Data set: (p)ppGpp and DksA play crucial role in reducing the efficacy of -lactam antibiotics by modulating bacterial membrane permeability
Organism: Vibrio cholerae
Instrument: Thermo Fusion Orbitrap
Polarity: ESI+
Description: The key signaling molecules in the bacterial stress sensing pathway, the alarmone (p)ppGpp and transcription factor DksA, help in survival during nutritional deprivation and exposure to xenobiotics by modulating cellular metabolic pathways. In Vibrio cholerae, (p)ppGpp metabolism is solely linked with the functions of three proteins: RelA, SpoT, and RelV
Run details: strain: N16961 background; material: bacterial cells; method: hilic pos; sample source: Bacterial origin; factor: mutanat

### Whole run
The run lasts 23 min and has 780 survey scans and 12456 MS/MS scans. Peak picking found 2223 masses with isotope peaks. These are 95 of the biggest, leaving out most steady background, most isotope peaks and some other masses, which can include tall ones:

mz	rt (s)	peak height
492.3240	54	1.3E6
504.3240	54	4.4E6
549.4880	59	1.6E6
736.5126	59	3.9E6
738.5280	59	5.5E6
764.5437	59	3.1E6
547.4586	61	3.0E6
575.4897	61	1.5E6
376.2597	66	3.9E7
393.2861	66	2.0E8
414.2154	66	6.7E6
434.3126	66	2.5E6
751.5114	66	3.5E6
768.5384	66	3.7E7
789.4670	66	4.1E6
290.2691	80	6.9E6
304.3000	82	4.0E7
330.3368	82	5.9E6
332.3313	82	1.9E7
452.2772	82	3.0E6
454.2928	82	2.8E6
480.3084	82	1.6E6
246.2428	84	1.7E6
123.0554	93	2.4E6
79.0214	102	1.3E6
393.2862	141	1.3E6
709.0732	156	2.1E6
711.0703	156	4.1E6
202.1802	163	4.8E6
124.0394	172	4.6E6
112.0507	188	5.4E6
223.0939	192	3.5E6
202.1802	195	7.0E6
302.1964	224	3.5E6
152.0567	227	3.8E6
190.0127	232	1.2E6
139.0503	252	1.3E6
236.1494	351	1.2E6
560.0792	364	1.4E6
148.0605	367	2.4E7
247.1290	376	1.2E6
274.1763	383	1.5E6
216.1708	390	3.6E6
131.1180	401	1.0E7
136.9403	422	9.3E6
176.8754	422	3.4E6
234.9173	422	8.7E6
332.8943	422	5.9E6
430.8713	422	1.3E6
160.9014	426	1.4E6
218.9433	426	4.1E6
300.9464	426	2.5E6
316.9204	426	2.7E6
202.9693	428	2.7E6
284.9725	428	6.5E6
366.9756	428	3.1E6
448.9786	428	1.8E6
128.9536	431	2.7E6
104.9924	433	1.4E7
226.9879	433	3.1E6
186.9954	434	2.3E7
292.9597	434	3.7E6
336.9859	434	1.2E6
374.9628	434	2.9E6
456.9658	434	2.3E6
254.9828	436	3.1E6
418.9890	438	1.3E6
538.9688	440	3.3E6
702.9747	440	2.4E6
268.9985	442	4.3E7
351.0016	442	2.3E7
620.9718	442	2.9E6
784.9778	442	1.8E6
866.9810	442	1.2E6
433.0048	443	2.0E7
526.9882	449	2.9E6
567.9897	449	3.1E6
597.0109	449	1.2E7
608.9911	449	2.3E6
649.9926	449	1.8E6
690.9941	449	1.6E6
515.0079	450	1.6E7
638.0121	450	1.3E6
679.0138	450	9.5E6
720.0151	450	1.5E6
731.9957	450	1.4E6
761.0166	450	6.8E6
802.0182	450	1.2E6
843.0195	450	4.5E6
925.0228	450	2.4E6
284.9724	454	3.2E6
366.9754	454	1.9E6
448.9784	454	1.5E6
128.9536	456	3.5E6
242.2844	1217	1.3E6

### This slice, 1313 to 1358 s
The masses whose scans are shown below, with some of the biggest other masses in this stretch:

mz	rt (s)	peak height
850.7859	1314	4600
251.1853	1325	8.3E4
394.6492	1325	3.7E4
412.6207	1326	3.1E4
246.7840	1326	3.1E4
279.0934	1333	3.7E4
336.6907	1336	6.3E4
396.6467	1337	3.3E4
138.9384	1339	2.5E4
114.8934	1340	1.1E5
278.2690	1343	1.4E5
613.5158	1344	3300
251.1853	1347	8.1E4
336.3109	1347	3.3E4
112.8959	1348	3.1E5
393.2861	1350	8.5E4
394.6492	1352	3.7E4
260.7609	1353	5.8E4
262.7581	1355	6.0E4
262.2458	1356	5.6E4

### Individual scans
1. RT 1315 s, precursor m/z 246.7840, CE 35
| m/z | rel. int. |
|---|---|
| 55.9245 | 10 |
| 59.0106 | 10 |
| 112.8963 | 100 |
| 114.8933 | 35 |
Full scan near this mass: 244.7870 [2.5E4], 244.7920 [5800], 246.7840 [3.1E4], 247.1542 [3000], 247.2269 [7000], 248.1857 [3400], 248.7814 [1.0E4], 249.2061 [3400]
Reads as inorganic or metal-containing ion. This scan alone may not settle the call. Confidence 0.78.

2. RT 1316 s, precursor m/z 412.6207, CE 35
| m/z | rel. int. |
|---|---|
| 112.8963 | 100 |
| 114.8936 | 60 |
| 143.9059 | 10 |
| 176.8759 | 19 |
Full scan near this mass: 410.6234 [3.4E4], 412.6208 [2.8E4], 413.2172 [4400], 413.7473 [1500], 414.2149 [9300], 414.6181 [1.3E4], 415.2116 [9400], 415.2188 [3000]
Reads as inorganic or metal-containing ion. This scan alone may not settle the call. Confidence 0.78.

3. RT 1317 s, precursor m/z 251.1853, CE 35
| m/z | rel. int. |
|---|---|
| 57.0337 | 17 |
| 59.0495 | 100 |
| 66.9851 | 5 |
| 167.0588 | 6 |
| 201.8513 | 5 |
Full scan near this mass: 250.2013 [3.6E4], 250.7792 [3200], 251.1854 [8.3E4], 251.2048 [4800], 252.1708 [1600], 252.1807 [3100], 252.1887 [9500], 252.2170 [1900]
Likely Tetrapropylene glycol, CC(O)COC(C)COC(C)COC(C)CO (C12H26O5, [M+H]+). Confidence 0.71.
Peak formulas, by exact mass: m/z 57.0337 C3H5O+ | m/z 59.0495 C3H7O+
Structure candidates for C12H26O5 [M+H]+, most likely first: Tetrapropylene glycol, CC(O)COC(C)COC(C)COC(C)CO (0.71) | CC(O)COC(C)COCC(C)OCC(C)O (0.05) | not listed (0.24)

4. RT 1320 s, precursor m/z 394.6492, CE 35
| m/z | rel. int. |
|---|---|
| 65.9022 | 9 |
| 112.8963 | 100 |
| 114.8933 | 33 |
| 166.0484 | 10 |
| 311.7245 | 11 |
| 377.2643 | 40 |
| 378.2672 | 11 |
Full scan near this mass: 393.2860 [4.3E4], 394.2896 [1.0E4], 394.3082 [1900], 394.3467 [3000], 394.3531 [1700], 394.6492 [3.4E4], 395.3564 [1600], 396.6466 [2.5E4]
Reads as inorganic or metal-containing ion. This scan alone may not settle the call. Confidence 0.78.

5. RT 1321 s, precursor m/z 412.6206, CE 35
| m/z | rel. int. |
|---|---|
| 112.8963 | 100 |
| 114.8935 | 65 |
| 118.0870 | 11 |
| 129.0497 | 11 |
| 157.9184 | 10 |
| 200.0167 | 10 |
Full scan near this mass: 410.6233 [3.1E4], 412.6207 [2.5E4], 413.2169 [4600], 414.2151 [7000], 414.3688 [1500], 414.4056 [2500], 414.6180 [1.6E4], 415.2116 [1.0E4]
Reads as inorganic or metal-containing ion. Confidence 0.65.

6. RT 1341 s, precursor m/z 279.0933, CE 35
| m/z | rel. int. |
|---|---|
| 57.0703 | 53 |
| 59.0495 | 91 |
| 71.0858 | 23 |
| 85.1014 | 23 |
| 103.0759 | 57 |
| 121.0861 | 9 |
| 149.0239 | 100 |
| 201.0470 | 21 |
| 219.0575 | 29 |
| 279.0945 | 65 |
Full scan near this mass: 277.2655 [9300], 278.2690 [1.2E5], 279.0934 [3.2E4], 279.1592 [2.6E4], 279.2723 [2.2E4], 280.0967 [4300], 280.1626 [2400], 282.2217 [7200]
Ion formula probably C18H16OP+. The spectrum may be mixed.

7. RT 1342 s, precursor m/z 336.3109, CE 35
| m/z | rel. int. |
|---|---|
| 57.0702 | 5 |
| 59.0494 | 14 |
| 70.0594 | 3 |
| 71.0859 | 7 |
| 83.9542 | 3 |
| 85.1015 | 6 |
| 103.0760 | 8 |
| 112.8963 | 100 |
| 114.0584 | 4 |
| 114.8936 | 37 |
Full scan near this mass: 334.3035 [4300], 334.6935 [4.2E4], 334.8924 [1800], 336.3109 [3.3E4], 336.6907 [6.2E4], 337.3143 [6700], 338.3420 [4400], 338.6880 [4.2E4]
Ion formula probably C18H42NO4+. Some main peaks are unassigned, so the spectrum may be mixed. The spectrum may be mixed.

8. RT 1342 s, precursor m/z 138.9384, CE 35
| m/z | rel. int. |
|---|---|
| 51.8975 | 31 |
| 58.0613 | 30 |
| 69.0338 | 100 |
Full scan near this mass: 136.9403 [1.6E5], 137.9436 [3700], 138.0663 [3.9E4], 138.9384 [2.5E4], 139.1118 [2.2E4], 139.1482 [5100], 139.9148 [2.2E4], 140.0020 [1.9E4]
Ion formula probably C4HClNaS+. This scan alone may not settle the call. Some main peaks are unassigned, so the spectrum may be mixed. The spectrum may be mixed.

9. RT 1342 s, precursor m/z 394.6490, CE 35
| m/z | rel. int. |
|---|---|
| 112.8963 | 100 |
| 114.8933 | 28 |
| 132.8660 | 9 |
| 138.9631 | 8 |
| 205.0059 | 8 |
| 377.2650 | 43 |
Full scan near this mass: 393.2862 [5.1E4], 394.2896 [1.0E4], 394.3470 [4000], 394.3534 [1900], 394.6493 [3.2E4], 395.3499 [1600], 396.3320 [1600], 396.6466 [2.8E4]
Reads as inorganic or metal-containing ion. This scan alone may not settle the call. Confidence 0.78.

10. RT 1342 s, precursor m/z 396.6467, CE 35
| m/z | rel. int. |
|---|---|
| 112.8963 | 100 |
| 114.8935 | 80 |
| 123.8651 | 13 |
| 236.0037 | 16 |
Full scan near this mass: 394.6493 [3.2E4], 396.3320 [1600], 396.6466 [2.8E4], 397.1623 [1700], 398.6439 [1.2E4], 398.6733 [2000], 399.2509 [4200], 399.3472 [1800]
Reads as inorganic or metal-containing ion. This scan alone may not settle the call. Confidence 0.78.

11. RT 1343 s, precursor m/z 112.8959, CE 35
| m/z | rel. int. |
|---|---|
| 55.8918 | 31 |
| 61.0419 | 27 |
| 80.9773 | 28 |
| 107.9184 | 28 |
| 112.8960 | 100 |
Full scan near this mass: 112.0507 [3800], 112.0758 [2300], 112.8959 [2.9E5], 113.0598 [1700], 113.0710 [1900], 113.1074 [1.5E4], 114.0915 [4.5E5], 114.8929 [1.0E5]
Reads as inorganic or metal-containing ion. Confidence 0.65.

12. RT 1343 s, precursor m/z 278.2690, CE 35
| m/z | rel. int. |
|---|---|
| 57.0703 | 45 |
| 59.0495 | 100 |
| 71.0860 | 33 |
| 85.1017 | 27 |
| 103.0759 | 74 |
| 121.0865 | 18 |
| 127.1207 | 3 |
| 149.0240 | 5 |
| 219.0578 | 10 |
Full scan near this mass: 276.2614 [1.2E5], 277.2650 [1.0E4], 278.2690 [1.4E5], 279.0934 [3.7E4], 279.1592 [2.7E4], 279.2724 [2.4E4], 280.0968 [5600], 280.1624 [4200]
Tentatively 1-[2-(2-methoxyethoxy)ethoxy]decane, CCCCCCCCCCOCCOCCOC or a related isomer (C15H32O3, [M+NH4]+). Confidence 0.52. Class: Organooxygen compounds.
Peak formulas, by exact mass: m/z 57.0703 C4H9+ | m/z 59.0495 C3H7O+ | m/z 71.0860 C5H11+ | m/z 85.1017 C6H13+ | m/z 103.0759 C5H11O2+ | m/z 121.0865 C5H13O3+

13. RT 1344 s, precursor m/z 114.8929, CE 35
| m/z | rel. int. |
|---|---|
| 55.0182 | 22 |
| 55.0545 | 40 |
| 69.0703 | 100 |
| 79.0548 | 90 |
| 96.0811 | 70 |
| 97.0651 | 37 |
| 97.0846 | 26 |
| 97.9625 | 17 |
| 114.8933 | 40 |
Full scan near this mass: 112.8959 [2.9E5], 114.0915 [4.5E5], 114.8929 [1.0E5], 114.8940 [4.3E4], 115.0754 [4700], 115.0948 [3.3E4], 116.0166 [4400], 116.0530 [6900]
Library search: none. Formula: undetermined.

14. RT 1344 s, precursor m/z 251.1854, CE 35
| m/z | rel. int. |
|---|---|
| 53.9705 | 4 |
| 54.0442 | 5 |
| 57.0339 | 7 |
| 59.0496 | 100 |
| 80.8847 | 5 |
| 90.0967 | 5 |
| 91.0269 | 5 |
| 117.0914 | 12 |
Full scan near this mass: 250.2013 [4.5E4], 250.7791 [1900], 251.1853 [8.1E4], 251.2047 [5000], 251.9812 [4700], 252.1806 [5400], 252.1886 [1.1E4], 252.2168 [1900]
Tentatively Tetrapropylene glycol, CC(O)COC(C)COC(C)COC(C)CO or a related isomer (C12H26O5, [M+H]+). Confidence 0.51. Class: Organooxygen compounds.
Peak formulas, by exact mass: m/z 57.0339 C3H5O+ | m/z 59.0496 C3H7O+ | m/z 117.0914 C6H13O2+
Structure candidates for C12H26O5 [M+H]+, most likely first: Tetrapropylene glycol, CC(O)COC(C)COC(C)COC(C)CO (0.32) | CC(O)COCC(C)OC(C)COCC(C)O (0.07) | 1-[2-[2-(2-hydroxypropoxy)propoxy]propoxy]propan-2-ol, CC(O)COCC(C)OCC(C)OCC(C)O (0.06) | 3-[3-[3-(3-hydroxypropoxy)propoxy]propoxy]propan-1-ol, OCCCOCCCOCCCOCCCO (0.04) | not listed (0.51)

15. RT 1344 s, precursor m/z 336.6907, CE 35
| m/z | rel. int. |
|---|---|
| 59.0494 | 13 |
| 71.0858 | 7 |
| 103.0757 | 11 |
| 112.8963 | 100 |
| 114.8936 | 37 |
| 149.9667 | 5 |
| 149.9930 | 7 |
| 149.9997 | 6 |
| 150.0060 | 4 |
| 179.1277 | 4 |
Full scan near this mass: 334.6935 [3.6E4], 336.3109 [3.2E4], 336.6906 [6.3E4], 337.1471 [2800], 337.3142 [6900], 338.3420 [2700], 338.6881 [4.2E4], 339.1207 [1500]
Reads as inorganic or metal-containing ion. Confidence 0.80.

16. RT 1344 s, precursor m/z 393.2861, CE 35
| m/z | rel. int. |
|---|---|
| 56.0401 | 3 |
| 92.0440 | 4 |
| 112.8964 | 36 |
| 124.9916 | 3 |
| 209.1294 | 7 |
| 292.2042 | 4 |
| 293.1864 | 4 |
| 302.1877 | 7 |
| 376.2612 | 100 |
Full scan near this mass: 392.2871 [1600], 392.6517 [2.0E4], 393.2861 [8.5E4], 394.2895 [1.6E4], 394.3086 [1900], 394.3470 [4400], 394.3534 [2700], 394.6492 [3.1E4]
Tentatively CC(C)(C)C(=O)Nc1cc(NC(=O)C(C)(C)C)cc(NC(=O)C(C)(C)C)c1 or a related isomer (C21H33N3O3, [M+NH4]+). Confidence 0.51.
Peak formulas, by exact mass: m/z 209.1294 C11H17N2O2+ | m/z 292.2042 C16H26N3O2+ | m/z 293.1864 C16H25N2O3+ | m/z 376.2612 C21H34N3O3+
Structure candidates for C21H33N3O3 [M+NH4]+, most likely first: CC(C)(C)C(=O)Nc1cc(NC(=O)C(C)(C)C)cc(NC(=O)C(C)(C)C)c1 (0.43) | not listed (0.57)

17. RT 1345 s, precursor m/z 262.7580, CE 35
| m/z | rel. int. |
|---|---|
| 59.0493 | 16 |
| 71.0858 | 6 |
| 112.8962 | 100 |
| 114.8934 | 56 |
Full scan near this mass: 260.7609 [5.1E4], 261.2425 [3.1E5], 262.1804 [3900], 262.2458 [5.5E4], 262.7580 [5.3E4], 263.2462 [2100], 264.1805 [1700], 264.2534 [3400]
Reads as inorganic or metal-containing ion. This scan alone may not settle the call. Confidence 0.78. The spectrum may be mixed.

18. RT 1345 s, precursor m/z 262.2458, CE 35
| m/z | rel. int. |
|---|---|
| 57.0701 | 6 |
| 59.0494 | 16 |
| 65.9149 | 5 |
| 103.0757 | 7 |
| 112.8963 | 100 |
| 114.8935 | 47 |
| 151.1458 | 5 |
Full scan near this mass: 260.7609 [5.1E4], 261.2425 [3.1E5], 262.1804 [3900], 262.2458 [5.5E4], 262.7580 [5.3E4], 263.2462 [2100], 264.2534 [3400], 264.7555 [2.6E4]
Ion formula C15H33O3+; adduct and structure open. The selected precursor is its M+1 isotope peak. The spectrum may be mixed.

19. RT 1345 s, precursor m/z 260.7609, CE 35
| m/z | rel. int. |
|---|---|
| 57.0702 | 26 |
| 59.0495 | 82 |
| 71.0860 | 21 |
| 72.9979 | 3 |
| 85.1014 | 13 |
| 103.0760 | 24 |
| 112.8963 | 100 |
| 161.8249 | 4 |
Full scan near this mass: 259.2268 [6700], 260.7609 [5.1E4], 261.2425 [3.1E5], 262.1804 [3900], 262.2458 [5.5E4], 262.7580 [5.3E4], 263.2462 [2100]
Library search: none. Formula: undetermined. The spectrum may be mixed.

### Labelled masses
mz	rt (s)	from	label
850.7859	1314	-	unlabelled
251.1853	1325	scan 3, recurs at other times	likely Tetrapropylene glycol, C12H26O5 [M+H]+, usually a lab contaminant (perhaps background, or a peak's tail)
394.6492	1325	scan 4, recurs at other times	probably an inorganic or metal-containing ion (perhaps background, or a peak's tail)
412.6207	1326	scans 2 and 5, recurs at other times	probably an inorganic or metal-containing ion (perhaps background, or a peak's tail)
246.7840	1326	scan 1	probably an inorganic or metal-containing ion
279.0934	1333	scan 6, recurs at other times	tentatively C18H16OP+ (the spectrum may be mixed) (perhaps background, or a peak's tail)
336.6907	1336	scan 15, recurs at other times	probably an inorganic or metal-containing ion (perhaps background, or a peak's tail)
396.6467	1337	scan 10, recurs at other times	probably an inorganic or metal-containing ion (perhaps background, or a peak's tail)
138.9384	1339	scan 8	tentatively C4HClNaS+ (the spectrum may be mixed)
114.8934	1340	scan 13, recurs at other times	unlabelled (perhaps background, or a peak's tail)
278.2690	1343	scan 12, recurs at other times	tentatively 1-[2-(2-methoxyethoxy)ethoxy]decane or an isomer, C15H32O3 [M+NH4]+, usually a lab contaminant (perhaps background, or a peak's tail)
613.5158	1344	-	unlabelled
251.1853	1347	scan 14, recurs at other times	tentatively Tetrapropylene glycol or an isomer, C12H26O5 [M+H]+, usually a lab contaminant (perhaps background, or a peak's tail)
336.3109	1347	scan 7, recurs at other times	tentatively C18H42NO4+ (the spectrum may be mixed) (perhaps background, or a peak's tail)
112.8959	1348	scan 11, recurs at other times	probably an inorganic or metal-containing ion (perhaps background, or a peak's tail)
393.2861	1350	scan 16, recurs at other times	tentatively CC(C)(C)C(=O)Nc1cc(NC(=O)C(C)(C)C)cc(NC(=O)C(C)(C)C)c1 or an isomer, C21H33N3O3 [M+NH4]+, usually a lab contaminant (perhaps background, or a peak's tail)
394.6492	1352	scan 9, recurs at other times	probably an inorganic or metal-containing ion (perhaps background, or a peak's tail)
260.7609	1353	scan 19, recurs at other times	unlabelled (perhaps background, or a peak's tail)
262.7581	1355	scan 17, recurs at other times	probably an inorganic or metal-containing ion (perhaps background, or a peak's tail)
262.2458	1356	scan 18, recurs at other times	perhaps an isotope peak of C15H33O3+ (perhaps background, or a peak's tail)